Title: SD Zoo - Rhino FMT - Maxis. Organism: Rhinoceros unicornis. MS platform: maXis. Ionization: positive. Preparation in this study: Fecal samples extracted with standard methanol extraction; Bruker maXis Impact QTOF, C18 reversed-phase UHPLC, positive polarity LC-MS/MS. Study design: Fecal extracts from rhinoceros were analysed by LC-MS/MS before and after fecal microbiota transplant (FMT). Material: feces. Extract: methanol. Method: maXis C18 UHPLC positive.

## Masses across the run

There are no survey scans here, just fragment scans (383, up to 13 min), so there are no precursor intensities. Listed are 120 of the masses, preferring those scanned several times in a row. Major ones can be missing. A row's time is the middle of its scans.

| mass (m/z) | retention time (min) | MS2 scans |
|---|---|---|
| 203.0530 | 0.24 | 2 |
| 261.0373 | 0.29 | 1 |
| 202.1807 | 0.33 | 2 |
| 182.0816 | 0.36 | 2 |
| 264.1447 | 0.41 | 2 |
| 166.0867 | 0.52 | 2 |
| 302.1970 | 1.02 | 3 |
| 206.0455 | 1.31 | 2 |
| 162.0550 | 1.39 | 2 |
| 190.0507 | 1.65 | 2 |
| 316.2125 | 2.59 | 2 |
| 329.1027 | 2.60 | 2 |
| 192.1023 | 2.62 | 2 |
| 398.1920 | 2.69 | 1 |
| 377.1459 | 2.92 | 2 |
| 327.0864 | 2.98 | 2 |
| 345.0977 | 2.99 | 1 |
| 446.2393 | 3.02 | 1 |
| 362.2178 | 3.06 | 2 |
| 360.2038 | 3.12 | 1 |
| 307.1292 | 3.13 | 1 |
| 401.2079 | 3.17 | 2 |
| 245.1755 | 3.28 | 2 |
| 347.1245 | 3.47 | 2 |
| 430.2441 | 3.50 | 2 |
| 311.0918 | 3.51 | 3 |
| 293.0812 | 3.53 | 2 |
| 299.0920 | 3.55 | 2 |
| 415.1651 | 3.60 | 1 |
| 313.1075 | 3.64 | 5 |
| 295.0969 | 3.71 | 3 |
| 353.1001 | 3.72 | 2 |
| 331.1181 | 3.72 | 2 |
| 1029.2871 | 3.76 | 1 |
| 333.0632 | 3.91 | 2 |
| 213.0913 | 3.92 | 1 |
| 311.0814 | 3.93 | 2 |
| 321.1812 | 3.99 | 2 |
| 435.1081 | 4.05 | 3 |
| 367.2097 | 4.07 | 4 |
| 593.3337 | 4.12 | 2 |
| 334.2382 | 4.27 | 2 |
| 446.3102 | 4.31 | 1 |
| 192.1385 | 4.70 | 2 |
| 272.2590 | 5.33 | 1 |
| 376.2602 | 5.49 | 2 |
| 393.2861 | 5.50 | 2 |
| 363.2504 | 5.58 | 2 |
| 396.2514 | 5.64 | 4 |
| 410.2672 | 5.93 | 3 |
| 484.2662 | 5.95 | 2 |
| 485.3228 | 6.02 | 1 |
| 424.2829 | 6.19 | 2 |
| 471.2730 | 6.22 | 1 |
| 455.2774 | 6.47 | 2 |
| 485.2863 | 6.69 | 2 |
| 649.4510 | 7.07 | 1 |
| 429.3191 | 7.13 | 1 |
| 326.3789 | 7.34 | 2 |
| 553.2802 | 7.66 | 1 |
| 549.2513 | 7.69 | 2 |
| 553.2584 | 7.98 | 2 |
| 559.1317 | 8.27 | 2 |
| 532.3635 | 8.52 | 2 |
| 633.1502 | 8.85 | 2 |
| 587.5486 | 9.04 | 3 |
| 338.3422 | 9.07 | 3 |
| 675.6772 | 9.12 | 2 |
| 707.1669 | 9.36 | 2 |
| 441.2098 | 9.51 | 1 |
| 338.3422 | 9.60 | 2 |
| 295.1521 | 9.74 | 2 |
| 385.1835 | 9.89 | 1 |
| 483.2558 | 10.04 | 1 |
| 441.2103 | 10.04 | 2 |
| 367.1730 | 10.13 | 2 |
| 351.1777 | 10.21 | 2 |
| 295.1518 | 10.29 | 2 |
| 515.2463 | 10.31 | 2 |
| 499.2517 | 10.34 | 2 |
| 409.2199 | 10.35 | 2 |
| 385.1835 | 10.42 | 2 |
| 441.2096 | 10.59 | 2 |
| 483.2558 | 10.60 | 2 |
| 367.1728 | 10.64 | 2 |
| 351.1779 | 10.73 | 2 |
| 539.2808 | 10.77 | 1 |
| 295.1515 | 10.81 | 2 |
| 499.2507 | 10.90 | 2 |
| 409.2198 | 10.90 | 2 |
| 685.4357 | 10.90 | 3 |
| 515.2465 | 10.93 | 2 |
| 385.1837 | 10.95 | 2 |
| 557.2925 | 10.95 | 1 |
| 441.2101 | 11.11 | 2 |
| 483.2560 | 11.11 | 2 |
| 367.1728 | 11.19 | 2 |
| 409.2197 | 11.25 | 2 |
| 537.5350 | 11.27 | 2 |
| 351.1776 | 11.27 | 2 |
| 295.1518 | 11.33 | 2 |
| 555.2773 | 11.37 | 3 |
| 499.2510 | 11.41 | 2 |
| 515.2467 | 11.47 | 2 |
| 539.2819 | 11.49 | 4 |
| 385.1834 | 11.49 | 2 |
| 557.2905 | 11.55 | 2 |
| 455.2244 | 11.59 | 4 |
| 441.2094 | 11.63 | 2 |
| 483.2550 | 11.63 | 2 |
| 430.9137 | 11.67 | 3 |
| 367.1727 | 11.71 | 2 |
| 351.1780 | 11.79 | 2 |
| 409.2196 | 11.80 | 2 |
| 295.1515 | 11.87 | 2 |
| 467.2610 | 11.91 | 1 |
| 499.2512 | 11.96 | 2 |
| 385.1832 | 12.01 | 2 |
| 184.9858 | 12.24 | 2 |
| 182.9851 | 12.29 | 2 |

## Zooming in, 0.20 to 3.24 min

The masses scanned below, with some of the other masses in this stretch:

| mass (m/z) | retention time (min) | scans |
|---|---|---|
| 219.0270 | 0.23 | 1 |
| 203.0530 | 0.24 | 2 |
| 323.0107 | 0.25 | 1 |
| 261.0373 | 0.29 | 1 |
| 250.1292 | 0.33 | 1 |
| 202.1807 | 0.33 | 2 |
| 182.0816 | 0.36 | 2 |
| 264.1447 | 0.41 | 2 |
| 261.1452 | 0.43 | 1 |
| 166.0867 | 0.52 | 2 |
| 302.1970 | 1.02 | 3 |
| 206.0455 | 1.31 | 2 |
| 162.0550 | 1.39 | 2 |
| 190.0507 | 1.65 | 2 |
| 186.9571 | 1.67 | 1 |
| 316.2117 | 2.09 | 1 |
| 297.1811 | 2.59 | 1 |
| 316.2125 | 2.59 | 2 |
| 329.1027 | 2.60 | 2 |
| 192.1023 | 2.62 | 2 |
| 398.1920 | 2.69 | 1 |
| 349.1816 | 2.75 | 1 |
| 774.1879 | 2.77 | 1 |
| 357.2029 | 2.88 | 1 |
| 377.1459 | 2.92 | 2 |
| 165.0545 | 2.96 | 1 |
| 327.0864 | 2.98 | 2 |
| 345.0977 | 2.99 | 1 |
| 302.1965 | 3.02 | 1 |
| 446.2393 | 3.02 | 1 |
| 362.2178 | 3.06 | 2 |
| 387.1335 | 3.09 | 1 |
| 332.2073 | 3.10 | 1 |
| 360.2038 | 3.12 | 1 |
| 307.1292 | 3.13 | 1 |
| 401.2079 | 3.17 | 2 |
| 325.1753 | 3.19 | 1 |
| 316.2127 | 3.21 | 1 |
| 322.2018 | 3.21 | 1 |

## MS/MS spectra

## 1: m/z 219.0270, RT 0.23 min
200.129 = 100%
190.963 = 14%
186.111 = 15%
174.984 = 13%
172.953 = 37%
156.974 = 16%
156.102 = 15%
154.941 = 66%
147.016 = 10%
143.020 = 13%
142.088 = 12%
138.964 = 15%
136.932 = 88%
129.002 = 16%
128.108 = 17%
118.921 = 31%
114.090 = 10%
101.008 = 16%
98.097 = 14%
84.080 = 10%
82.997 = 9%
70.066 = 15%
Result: Reads as inorganic or metal-containing ion. A better scan would help confirm this. Confidence 0.78.

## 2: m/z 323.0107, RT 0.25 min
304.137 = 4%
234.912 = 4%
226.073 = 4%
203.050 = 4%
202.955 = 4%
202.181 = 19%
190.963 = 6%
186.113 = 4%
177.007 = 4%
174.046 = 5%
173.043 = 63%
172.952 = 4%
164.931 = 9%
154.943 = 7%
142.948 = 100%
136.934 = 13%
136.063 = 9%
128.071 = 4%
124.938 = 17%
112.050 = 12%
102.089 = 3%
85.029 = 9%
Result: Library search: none. No formula scored well. Mass differences fit C6H12O6 to 142.948. Fragments with one fitting formula: 112.050 C4H6N3O+, 85.029 C4H5O2+.

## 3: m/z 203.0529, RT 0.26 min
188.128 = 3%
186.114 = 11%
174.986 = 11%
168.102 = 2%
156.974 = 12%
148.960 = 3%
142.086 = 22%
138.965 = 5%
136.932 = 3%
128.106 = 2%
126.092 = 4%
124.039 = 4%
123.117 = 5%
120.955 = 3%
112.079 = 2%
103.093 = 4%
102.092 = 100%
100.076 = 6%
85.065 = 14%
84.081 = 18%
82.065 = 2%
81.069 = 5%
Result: Reads as inorganic or metal-containing ion. A better scan would help confirm this. Confidence 0.78.

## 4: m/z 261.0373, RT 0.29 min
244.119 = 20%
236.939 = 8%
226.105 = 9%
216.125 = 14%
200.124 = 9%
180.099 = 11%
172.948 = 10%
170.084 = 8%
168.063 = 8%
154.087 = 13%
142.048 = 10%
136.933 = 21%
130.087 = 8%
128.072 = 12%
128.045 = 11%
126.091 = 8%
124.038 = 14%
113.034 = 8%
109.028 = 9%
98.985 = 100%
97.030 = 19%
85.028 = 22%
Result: Tentative composition C6H14O9P+. Confidence 0.86.
Peaks:
109.028 C6H5O2+
98.985 H4O4P+
97.030 C5H5O2+
85.028 C4H5O2+

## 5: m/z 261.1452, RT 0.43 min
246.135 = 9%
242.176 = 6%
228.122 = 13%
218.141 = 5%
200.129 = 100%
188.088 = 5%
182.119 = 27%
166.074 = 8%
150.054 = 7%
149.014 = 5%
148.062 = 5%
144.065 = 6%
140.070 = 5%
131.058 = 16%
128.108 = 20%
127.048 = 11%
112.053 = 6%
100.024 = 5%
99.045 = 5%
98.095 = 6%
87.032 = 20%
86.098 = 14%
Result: Tentative composition C11H21N2O5+. Confidence 0.86.
Peaks:
218.141 C10H20NO4+ loss of HNCO
200.129 C10H18NO3+ loss of CH3NO2
182.119 C10H16NO2+ loss of CH5NO3
144.065 C6H10NO3+
140.070 C7H10NO2+
128.108 C7H14NO+
99.045 C5H7O2+
86.098 C5H12N+

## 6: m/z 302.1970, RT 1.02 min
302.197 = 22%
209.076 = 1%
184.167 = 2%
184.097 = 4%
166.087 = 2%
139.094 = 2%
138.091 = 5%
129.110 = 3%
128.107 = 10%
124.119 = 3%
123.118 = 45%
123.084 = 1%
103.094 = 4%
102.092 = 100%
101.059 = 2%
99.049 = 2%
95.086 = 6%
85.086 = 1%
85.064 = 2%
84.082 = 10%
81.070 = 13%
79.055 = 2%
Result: [M+H]+ of C15H27NO5; best candidate, uncertain: CC1(C)CC(OC(=O)CCC(=O)O)CC(C)(C)N1CCO. Confidence 0.64.
Ranked candidates for C15H27NO5 [M+H]+:
CC1(C)CC(OC(=O)CCC(=O)O)CC(C)(C)N1CCO 0.64
CC1(C)CC(O)CC(C)(C)N1CCOC(=O)CCC(=O)O 0.05
CCON1C(C)(C)CC(OC(=O)CCC(=O)O)CC1(C)C 0.04
CC(O)N1C(C)(C)CC(OC(=O)CCC(=O)O)CC1(C)C 0.03
not listed 0.24
Peaks:
302.197 C15H28NO5+ (precursor)
138.091 C8H12NO+
128.107 C7H14NO+
123.118 C9H15+
102.092 C5H12NO+
95.086 C7H11+
84.082 C5H10N+
81.070 C6H9+

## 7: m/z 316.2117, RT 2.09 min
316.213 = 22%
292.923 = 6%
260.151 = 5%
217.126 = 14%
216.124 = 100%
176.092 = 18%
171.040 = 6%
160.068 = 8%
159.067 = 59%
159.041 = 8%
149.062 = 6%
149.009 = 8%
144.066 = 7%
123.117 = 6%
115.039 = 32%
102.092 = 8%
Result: [M+H]+ of C16H29NO5; best candidate, uncertain: COC(=O)CCC(=O)OCCN1C(C)(C)CC(O)CC1(C)C. Confidence 0.62.
Ranked candidates for C16H29NO5 [M+H]+:
COC(=O)CCC(=O)OCCN1C(C)(C)CC(O)CC1(C)C 0.62
C=C(CC(=O)OC)OOCCN1C(C)(C)CC(O)CC1(C)C 0.06
COC(=O)CCC(=O)OCCN1C(C)(C)CCC(O)C1(C)C 0.03
not listed 0.29
Peaks:
316.213 C16H30NO5+ (precursor)
260.151 C12H22NO5+ loss of C4H8
216.124 C10H18NO4+
176.092 C7H14NO4+
159.067 C7H11O4+
144.066 C6H10NO3+
123.117 C9H15+
115.039 C5H7O3+
102.092 C5H12NO+

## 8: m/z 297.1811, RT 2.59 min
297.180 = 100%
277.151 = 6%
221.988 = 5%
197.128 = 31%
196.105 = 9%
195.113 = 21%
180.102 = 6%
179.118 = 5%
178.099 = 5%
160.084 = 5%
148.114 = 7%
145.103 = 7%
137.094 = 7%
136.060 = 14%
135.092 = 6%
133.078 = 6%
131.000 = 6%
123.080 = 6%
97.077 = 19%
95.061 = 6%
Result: Tentative composition C15H25N2O4+. A better scan would help confirm this. Confidence 0.79.
Peaks:
297.180 C15H25N2O4+ (precursor)
197.128 C10H17N2O2+
195.113 C10H15N2O2+
180.102 C10H14NO2+
179.118 C10H15N2O+
145.103 C11H13+
136.060 C4H10NO4+
135.092 C8H11N2+
123.080 C8H11O+
97.077 C5H9N2+
95.061 C5H7N2+

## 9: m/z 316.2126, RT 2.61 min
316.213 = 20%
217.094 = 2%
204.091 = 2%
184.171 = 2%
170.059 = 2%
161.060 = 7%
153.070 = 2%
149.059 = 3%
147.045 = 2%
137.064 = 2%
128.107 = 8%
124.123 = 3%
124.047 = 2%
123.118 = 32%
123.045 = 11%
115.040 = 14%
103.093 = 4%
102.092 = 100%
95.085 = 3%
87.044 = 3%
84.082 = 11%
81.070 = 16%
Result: Likely formula C16H29NO5 ([M+H]+, ion C16H30NO5+). Confidence 0.89.
Ranked candidates for C16H29NO5 [M+H]+:
COC(=O)CCC(=O)OCCN1C(C)(C)CC(O)CC1(C)C 0.11
CC1(C)CC(OC(=O)CCCC(=O)O)CC(C)(C)N1CCO (in silico) 0.03
COC(=O)CCC(=O)OC1CC(C)(C)N(CCO)C(C)(C)C1 (in silico) 0.03
not listed 0.83
Peaks:
316.213 C16H30NO5+ (precursor)
161.060 C10H9O2+
128.107 C7H14NO+
123.118 C9H15+
115.040 C5H7O3+
102.092 C5H12NO+
84.082 C5H10N+
81.070 C6H9+

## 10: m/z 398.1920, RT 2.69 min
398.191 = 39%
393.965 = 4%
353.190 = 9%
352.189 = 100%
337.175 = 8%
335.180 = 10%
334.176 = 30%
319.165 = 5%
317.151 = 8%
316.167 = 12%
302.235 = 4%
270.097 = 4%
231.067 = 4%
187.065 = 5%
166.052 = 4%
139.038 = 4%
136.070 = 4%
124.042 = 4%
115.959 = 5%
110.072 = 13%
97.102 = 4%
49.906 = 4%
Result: Tentative composition C18H28N3O7+. Confidence 0.64.
Peaks:
398.191 C18H28N3O7+ (precursor)
352.189 C17H26N3O5+ loss of CH2O2
337.175 C17H25N2O5+ loss of CH3NO2
334.176 C17H24N3O4+ loss of CH2O2 + H2O
319.165 C17H23N2O4+ loss of CH5NO3
317.151 C17H21N2O4+
316.167 C17H22N3O3+
270.097 C12H16NO6+
110.072 C5H8N3+

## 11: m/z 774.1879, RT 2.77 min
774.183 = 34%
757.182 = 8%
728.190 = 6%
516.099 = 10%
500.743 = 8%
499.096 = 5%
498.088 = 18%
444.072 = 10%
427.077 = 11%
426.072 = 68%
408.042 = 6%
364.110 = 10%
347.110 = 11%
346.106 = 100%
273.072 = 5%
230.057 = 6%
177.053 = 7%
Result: [M+H]+ of C29H36N5O18P; best candidate, uncertain: CC(OP(=O)(O)OCC(O)C(O)C(O)Cn1c2cc(=O)ccc-2cc2c(O)nc(O)nc21)C(=O)NC(CCC(=O)NC(CCC(=O)O)C(=O)O)C(=O)O. Confidence 0.54.
Ranked candidates for C29H36N5O18P [M+H]+:
CC(OP(=O)(O)OCC(O)C(O)C(O)Cn1c2cc(=O)ccc-2cc2c(O)nc(O)nc21)C(=O)NC(CCC(=O)NC(CCC(=O)O)C(=O)O)C(=O)O 0.54
not listed 0.46

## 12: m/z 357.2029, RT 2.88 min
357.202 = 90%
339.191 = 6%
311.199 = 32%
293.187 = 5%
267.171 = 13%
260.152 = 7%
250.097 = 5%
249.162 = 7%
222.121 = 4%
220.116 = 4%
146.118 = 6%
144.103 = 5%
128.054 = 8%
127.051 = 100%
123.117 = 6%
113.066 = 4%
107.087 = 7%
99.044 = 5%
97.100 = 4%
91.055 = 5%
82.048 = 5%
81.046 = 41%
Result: Tentative composition C17H29N2O6+. Confidence 0.65.
Peaks:
357.202 C17H29N2O6+ (precursor)
339.191 C17H27N2O5+ loss of H2O
311.199 C16H27N2O4+ loss of CH2O2
293.187 C16H25N2O3+ loss of CH2O2 + H2O
267.171 C14H23N2O3+ loss of C3H6O3
249.162 C14H21N2O2+
146.118 C7H16NO2+
144.103 C7H14NO2+
127.051 C5H7N2O2+
123.117 C9H15+
107.087 C8H11+
99.044 C5H7O2+
91.055 C7H7+
81.046 C4H5N2+

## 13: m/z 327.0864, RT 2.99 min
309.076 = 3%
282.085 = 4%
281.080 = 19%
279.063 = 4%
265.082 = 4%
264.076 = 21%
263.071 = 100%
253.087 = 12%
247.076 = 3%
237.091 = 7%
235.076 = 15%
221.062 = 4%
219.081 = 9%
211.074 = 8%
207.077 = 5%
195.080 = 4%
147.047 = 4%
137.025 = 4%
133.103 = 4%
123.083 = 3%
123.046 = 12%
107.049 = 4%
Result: Likely formula C18H14O6 ([M+H]+, ion C18H15O6+). Confidence 0.85.
Peaks:
281.080 C17H13O4+ loss of CH2O2
263.071 C17H11O3+ loss of CH2O2 + H2O
253.087 C16H13O3+ loss of C2H2O3
237.091 C16H13O2+ loss of C2H2O4
235.076 C16H11O2+ loss of C2H4O4
221.062 C15H9O2+
219.081 C16H11O+
137.025 C7H5O3+

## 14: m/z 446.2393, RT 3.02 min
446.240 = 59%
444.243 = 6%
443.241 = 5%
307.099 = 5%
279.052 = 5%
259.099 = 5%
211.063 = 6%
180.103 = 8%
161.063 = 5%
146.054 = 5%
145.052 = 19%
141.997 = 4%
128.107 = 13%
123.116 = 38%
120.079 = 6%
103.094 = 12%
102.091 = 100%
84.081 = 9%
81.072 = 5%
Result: Tentative composition C21H36NO9+. Confidence 0.52.
Ranked candidates for C21H35NO9 [M+H]+:
CC1(C)CC(OC(=O)CCC(=O)OCCOC(=O)CCC(=O)O)CC(C)(C)N1CCO (in silico) 0.21
not listed 0.79
Peaks:
446.240 C21H36NO9+ (precursor)
180.103 C10H14NO2+
128.107 C7H14NO+
123.116 C9H15+
102.091 C5H12NO+
84.081 C5H10N+

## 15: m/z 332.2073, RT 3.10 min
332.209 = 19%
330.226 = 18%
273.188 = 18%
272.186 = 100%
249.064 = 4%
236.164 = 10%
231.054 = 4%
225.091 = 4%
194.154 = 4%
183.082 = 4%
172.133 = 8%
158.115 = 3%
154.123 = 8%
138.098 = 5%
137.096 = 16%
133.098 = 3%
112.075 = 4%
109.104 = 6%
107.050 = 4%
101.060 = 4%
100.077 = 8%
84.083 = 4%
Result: Likely formula C16H29NO6 ([M+H]+, ion C16H30NO6+). A better scan would help confirm this. Confidence 0.73.
Peaks:
332.209 C16H30NO6+ (precursor)
272.186 C14H26NO4+ loss of C2H4O2
172.133 C9H18NO2+
154.123 C9H16NO+
137.096 C9H13O+
100.077 C5H10NO+

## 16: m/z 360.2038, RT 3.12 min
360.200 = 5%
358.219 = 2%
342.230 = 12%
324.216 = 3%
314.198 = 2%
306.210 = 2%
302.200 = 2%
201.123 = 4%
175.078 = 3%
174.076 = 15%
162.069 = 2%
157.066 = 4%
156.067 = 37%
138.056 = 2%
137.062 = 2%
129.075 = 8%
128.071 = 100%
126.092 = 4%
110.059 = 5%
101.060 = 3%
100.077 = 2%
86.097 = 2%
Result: Likely formula C17H29NO7 ([M+H]+, ion C17H30NO7+). Confidence 0.87.
Peaks:
360.200 C17H30NO7+ (precursor)
174.076 C7H12NO4+
157.066 C11H9O+
156.067 C7H10NO3+
128.071 C6H10NO2+
126.092 C7H12NO+

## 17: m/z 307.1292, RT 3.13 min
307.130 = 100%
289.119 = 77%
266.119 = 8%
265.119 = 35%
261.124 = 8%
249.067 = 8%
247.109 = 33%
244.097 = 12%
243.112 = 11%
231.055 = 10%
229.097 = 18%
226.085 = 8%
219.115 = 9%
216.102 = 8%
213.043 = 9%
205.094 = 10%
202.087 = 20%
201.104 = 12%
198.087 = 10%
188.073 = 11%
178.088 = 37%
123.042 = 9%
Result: Composition C15H19N2O5+; not identified further. A better scan would help confirm this. Confidence 0.96.
Peaks:
307.130 C15H19N2O5+ (precursor)
289.119 C15H17N2O4+ loss of H2O
265.119 C13H17N2O4+ loss of C2H2O
261.124 C14H17N2O3+ loss of CH2O2
247.109 C13H15N2O3+ loss of C2H4O2
244.097 C14H14NO3+ loss of CH5NO2
243.112 C14H15N2O2+ loss of CH2O2 + H2O
229.097 C13H13N2O2+ loss of C2H6O3
219.115 C12H15N2O2+ loss of C3H4O3
216.102 C13H14NO2+ loss of C2H5NO3
202.087 C12H12NO2+
201.104 C12H13N2O+
188.073 C11H10NO2+
178.088 C10H12NO2+

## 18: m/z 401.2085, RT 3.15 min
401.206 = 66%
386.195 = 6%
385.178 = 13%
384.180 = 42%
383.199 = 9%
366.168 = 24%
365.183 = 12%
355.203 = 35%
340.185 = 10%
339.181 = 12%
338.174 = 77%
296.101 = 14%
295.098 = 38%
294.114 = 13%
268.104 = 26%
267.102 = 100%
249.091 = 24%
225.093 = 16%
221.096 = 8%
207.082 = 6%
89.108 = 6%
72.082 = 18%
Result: Tentative composition C22H29N2O5+. Confidence 0.59.
Peaks:
401.206 C22H29N2O5+ (precursor)
385.178 C21H25N2O5+ loss of CH4
384.180 C22H26NO5+ loss of NH3
383.199 C22H27N2O4+ loss of H2O
355.203 C21H27N2O3+ loss of CH2O2
338.174 C21H24NO3+ loss of CH5NO2
267.102 C17H15O3+
225.093 C15H13O2+
221.096 C16H13O+
207.082 C15H11O+
89.108 C4H13N2+
72.082 C4H10N+

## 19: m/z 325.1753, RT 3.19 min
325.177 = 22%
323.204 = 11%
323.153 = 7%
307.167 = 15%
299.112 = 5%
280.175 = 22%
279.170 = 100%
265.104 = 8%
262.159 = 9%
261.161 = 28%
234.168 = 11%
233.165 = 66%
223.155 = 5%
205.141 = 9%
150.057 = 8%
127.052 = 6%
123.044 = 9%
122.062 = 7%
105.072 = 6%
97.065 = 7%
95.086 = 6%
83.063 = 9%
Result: Likely formula C16H24N2O5 ([M+H]+, ion C16H25N2O5+). Confidence 0.75.
Peaks:
325.177 C16H25N2O5+ (precursor)
307.167 C16H23N2O4+ loss of H2O
279.170 C15H23N2O3+ loss of CH2O2
261.161 C15H21N2O2+ loss of CH2O2 + H2O
233.165 C14H21N2O+ loss of C2H4O4
97.065 C6H9O+
95.086 C7H11+

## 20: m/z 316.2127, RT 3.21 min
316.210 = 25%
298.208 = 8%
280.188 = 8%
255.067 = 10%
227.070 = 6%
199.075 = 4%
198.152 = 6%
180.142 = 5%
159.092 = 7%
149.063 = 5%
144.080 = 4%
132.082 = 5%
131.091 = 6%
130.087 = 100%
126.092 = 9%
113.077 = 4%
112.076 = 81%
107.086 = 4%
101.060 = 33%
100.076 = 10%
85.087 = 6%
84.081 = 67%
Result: Likely formula C16H29NO5 ([M+H]+, ion C16H30NO5+). Confidence 0.71.
Peaks:
316.210 C16H30NO5+ (precursor)
144.080 C10H10N+
132.082 C9H10N+
130.087 C6H12NO2+
126.092 C7H12NO+
112.076 C6H10NO+
107.086 C8H11+
101.060 C5H9O2+
100.076 C5H10NO+
84.081 C5H10N+

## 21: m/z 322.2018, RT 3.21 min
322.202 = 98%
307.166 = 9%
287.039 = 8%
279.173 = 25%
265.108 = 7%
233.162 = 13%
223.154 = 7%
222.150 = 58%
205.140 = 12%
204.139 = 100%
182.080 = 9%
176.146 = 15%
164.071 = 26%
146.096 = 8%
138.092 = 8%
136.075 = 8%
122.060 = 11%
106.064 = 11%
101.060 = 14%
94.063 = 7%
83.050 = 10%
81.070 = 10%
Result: Tentative composition C18H28NO4+. Confidence 0.66.
Ranked candidates for C18H27NO4 [M+H]+:
CCCCCCC1=CC(=NOC(=O)CCCOC)C(C)=CC1=O 0.11
not listed 0.89
Peaks:
322.202 C18H28NO4+ (precursor)
222.150 C13H20NO2+
204.139 C13H18NO+
164.071 C9H10NO2+
146.096 C10H12N+
138.092 C8H12NO+
122.060 C7H8NO+
101.060 C5H9O2+
83.050 C5H7O+
81.070 C6H9+

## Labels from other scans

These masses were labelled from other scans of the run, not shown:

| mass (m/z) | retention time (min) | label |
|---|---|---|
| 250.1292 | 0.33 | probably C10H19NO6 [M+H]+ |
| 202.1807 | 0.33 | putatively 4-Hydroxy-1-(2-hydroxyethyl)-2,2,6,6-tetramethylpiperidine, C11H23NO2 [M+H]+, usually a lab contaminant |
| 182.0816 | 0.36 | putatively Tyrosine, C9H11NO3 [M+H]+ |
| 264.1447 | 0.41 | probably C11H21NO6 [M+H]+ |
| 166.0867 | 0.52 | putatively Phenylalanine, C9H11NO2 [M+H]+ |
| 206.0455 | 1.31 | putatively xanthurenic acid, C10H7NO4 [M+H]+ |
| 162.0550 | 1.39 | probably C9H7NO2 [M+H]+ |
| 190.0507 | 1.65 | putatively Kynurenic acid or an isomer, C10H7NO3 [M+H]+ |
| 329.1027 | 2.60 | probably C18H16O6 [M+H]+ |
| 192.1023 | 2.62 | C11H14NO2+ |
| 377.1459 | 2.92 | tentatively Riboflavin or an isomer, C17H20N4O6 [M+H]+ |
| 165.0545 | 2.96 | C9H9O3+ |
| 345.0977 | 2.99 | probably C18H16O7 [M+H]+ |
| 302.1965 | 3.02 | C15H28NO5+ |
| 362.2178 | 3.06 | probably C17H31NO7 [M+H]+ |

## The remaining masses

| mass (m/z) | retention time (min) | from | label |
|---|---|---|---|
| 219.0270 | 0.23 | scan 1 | probably an inorganic or metal-containing ion |
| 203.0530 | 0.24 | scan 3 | probably an inorganic or metal-containing ion |
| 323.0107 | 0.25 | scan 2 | no label |
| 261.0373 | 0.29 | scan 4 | tentatively C6H14O9P+ |
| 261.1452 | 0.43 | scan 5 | tentatively C11H21N2O5+ |
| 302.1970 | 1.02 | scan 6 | tentatively CC1(C)CC(OC(=O)CCC(=O)O)CC(C)(C)N1CCO, C15H27NO5 [M+H]+, usually a lab contaminant |
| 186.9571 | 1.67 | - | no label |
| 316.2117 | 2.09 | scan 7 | tentatively COC(=O)CCC(=O)OCCN1C(C)(C)CC(O)CC1(C)C, C16H29NO5 [M+H]+, usually a lab contaminant |
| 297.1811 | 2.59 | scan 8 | tentatively C15H25N2O4+ |
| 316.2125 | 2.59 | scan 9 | probably C16H29NO5 [M+H]+ |
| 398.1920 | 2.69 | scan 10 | tentatively C18H28N3O7+ |
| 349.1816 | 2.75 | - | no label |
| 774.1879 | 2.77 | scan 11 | tentatively CC(OP(=O)(O)OCC(O)C(O)C(O)Cn1c2cc(=O)ccc-2cc2c(O)nc(O)nc21)C(=O)NC(CCC(=O)NC(CCC(=O)O)C(=O)O)C(=O)O, C29H36N5O18P [M+H]+ |
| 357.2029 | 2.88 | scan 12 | tentatively C17H29N2O6+ |
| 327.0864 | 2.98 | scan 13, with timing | probably [M+H-H2O]+ of the molecule that gives 345.0977 (C18H16O7) |
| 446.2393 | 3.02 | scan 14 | tentatively C21H36NO9+ |
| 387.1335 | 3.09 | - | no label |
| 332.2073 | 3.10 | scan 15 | probably C16H29NO6 [M+H]+ |
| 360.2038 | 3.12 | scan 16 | probably C17H29NO7 [M+H]+ |
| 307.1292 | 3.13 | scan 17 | probably C15H19N2O5+ |
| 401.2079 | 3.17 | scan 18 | tentatively C22H29N2O5+ |
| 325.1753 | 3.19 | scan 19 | probably C16H24N2O5 [M+H]+ |
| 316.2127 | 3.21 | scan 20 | probably C16H29NO5 [M+H]+ |
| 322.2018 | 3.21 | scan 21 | tentatively C18H28NO4+ |

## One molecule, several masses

- At 2.99 min, 2 masses probably come from one molecule, C18H16O7: 345.0977 [M+H]+ and 327.0864 [M+H-H2O]+.